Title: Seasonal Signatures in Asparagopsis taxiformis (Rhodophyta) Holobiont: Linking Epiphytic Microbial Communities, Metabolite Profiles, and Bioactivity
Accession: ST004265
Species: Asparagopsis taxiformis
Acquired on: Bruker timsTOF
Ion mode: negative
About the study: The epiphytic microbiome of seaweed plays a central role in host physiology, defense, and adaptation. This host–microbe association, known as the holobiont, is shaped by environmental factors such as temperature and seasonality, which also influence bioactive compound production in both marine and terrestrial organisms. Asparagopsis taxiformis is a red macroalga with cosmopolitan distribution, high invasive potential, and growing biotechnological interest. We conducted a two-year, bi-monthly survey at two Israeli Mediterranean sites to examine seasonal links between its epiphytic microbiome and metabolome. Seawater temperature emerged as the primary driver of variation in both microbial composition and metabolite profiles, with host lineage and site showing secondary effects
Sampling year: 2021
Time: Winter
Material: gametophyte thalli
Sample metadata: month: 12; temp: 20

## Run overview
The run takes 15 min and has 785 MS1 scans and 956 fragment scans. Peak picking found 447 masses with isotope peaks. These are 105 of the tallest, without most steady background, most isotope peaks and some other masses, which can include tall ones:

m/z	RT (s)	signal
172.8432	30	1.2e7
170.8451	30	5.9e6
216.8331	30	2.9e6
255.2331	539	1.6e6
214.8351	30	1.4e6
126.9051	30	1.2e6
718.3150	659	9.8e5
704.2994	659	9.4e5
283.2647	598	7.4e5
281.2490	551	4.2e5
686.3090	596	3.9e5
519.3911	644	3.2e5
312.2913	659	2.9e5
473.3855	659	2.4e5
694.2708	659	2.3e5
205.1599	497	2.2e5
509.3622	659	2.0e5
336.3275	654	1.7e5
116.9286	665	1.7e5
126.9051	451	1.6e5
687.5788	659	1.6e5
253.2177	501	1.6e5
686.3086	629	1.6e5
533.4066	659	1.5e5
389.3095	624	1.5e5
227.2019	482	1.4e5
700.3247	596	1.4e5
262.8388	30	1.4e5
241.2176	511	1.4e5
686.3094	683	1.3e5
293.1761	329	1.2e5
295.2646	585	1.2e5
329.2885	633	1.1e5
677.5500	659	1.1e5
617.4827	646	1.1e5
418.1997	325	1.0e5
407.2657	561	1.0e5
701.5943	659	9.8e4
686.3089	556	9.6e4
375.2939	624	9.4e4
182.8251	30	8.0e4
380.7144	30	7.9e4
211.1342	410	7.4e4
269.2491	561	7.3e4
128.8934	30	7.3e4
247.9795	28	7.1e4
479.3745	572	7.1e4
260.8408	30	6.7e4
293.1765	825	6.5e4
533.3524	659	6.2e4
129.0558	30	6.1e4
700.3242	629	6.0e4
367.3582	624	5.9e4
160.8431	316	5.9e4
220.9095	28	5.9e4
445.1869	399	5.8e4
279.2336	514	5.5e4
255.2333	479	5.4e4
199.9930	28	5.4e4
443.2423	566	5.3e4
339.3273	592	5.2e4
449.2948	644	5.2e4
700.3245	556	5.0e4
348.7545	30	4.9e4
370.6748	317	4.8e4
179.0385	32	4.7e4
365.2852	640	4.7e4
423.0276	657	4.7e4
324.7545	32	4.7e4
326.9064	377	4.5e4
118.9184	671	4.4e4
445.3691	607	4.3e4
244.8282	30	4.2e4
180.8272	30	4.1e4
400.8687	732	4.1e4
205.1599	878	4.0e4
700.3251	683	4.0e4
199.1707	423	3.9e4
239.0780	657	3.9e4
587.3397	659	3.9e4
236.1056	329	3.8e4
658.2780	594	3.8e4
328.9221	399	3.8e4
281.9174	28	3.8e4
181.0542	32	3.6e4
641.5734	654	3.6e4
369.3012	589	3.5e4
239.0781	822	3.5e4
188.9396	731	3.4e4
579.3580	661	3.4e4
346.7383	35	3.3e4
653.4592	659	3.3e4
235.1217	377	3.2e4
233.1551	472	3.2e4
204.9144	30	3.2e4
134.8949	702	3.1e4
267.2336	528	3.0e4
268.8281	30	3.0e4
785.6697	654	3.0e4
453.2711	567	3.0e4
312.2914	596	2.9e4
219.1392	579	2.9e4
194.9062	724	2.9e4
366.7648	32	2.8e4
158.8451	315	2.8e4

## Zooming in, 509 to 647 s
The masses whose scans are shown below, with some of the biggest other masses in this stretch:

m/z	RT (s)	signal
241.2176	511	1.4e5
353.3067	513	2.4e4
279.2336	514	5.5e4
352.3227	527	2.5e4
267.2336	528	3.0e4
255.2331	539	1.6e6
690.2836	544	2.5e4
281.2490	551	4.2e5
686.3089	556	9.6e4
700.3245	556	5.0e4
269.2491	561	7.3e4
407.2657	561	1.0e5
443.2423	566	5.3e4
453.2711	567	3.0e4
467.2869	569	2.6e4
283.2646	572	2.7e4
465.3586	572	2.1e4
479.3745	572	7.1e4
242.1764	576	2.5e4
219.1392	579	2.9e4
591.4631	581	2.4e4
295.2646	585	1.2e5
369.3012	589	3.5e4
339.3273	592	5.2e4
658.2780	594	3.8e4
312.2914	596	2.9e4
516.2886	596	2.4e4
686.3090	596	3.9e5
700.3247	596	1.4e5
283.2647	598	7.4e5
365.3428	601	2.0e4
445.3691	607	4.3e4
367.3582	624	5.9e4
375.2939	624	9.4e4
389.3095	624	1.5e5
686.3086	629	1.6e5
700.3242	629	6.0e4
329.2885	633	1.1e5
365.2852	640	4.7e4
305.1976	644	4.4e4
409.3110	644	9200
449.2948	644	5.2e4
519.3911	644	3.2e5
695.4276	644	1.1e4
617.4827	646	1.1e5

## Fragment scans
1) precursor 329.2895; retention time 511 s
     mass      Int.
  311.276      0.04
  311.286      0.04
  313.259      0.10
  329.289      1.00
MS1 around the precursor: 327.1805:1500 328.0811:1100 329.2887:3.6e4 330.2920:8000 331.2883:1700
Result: Tentative composition C20H41OS-. A better scan would help confirm this.

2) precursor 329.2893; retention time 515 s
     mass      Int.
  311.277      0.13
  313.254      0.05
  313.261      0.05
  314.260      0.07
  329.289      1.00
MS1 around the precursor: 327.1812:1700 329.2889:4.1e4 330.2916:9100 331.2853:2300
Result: Tentative composition C20H41OS-. A better scan would help confirm this.

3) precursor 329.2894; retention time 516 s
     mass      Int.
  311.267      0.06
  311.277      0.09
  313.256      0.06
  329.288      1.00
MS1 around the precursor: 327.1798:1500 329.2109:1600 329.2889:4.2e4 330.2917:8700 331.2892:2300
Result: Tentative composition C20H41OS-. A better scan would help confirm this. Confidence 0.78.
Peaks: 311.277 = C20H39S- | 313.256 = C19H37OS- | 329.288 = C20H41OS- precursor

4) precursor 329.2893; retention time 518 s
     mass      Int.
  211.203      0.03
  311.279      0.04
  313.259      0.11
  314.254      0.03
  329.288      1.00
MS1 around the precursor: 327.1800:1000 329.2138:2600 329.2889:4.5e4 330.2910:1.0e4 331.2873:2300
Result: Tentative composition C20H41OS-. A better scan would help confirm this.

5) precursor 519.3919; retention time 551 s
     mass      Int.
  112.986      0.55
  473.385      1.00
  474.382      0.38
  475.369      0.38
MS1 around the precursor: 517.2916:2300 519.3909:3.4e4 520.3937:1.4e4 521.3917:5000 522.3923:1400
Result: The ion is C28H55O8-. A better scan would help confirm this. Some main peaks are unassigned, so the spectrum may be mixed.

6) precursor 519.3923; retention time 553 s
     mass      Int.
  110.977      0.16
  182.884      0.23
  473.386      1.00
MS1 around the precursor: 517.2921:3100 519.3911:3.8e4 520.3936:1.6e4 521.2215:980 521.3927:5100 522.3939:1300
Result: The ion is C28H55O8-. A better scan would help confirm this. Confidence 0.91.
Peaks: 473.386 = C27H53O6-

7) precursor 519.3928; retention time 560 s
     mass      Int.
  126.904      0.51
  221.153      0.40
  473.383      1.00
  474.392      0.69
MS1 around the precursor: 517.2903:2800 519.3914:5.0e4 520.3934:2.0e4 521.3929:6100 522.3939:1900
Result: Tentative composition C28H55O8-.

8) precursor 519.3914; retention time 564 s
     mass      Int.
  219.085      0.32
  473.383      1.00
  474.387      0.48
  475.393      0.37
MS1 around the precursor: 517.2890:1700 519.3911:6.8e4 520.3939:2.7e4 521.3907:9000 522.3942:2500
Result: Tentative composition C28H55O8-. A better scan would help confirm this.

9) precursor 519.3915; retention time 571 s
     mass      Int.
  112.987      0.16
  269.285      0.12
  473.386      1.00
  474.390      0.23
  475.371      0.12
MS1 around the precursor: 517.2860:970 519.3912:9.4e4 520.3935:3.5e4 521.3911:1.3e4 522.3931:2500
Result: Tentative composition C28H55O8-. Confidence 0.72.
Peaks: 112.987 = C4HO4- | 269.285 = C18H37O- | 473.386 = C27H53O6-

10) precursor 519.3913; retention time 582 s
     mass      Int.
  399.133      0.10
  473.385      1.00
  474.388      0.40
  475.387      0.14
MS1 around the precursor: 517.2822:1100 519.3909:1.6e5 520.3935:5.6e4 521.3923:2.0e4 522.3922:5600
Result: The ion is C28H55O8-. A better scan would help confirm this. Confidence 0.94.
Peaks: 473.385 = C27H53O6-

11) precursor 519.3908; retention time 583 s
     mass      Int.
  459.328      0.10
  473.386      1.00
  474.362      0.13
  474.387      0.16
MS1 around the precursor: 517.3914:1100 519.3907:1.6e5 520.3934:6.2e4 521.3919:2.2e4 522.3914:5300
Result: The ion is C28H55O8-. A better scan would help confirm this. Confidence 0.95.
Peaks: 473.386 = C27H53O6-

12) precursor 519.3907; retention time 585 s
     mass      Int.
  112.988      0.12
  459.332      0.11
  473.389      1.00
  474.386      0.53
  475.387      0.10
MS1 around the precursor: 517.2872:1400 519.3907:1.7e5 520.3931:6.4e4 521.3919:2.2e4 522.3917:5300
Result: The ion is C28H55O8-. A better scan would help confirm this.

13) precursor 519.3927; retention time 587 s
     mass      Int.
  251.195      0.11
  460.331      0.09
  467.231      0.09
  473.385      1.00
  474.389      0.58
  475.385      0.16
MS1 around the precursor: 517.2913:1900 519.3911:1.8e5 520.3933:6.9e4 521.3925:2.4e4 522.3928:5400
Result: The ion is C28H55O8-. A better scan would help confirm this. Confidence 0.95.
Peaks: 473.385 = C27H53O6-

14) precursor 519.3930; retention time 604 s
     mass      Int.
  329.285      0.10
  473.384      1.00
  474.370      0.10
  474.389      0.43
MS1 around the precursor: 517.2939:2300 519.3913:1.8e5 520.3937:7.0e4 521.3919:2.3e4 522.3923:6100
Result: The ion is C28H55O8-. A better scan would help confirm this. Confidence 0.95.
Peaks: 473.384 = C27H53O6-

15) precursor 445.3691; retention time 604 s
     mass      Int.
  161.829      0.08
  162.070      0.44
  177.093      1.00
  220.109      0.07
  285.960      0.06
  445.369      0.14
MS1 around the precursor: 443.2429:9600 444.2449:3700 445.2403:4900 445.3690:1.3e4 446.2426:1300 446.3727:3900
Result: [M-H]- of C29H50O3; a weak lead is Tocopherylquinone, CC1=C(C)C(=O)C(CCC(C)(O)CCCC(C)CCCC(C)CCCC(C)C)=C(C)C1=O or something close to it. Confidence 0.51. Class: Prenol lipids. A better scan would help confirm this.
Peaks: 177.093 = C11H13O2- | 445.369 = C29H49O3- precursor

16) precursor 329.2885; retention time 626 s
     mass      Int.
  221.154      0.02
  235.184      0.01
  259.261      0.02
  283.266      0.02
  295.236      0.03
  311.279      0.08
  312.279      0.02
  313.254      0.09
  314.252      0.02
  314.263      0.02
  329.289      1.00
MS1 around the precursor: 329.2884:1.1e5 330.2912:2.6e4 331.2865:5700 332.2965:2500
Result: Tentative composition C20H41OS-. A better scan would help confirm this.

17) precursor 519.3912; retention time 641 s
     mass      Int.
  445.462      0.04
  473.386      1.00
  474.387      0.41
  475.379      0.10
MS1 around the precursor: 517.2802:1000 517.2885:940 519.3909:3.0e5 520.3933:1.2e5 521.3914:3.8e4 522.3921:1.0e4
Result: Tentative composition C28H55O8-. A better scan would help confirm this. Confidence 0.84.
Peaks: 473.386 = C27H53O6-

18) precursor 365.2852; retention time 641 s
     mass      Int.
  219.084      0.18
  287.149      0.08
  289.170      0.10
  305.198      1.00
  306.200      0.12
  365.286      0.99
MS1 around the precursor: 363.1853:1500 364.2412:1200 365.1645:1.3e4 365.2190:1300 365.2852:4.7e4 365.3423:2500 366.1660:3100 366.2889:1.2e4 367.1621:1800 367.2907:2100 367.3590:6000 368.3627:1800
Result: Tentative composition C26H37O-. Another ion of the same compound would help confirm this.

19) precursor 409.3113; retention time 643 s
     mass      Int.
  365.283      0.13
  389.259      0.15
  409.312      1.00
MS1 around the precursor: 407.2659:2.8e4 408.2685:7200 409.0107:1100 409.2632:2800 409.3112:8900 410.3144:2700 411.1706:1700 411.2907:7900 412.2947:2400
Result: Tentative composition C28H41O2-. A better scan would help confirm this.

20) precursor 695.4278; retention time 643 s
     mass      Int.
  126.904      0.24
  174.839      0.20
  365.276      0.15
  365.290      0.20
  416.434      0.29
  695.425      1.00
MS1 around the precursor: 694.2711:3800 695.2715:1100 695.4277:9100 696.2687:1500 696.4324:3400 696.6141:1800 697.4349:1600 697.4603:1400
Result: Tentative composition C40H59N2O8-. A better scan would help confirm this.

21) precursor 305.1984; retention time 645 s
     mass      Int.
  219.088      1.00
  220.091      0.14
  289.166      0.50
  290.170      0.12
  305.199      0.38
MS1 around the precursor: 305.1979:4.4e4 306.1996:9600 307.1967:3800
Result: Tentative composition C15H29O6-. A better scan would help confirm this. Confidence 0.79.
Peaks: 219.088 = C9H15O6- | 289.166 = C14H25O6- | 305.199 = C15H29O6- precursor

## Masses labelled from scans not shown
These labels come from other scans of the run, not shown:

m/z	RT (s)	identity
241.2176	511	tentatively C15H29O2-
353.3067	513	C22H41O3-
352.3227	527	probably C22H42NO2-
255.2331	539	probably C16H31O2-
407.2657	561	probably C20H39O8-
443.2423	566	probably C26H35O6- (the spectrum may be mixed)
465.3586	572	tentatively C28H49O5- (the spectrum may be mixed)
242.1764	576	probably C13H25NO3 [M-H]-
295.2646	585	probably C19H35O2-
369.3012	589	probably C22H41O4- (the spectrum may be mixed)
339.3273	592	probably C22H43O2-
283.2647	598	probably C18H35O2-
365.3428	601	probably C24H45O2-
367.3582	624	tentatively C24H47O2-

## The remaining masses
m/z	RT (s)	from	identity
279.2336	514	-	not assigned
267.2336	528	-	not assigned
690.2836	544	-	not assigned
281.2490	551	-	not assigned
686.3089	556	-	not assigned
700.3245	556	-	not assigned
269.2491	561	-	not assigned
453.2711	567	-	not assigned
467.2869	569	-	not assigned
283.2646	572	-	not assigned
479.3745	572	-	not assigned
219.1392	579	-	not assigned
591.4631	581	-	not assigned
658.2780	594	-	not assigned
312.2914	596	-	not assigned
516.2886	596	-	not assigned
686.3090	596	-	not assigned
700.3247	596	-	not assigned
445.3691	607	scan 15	tentatively Tocopherylquinone or an isomer, C29H50O3 [M-H]-
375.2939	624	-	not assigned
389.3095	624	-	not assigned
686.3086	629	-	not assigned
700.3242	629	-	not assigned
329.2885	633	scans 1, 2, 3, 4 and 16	tentatively C20H41OS-
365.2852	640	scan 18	tentatively C26H37O-
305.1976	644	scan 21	tentatively C15H29O6-
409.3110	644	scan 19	tentatively C28H41O2-
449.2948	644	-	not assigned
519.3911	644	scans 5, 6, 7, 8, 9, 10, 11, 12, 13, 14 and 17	probably C28H55O8- (the spectrum may be mixed)
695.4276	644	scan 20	tentatively C40H59N2O8-
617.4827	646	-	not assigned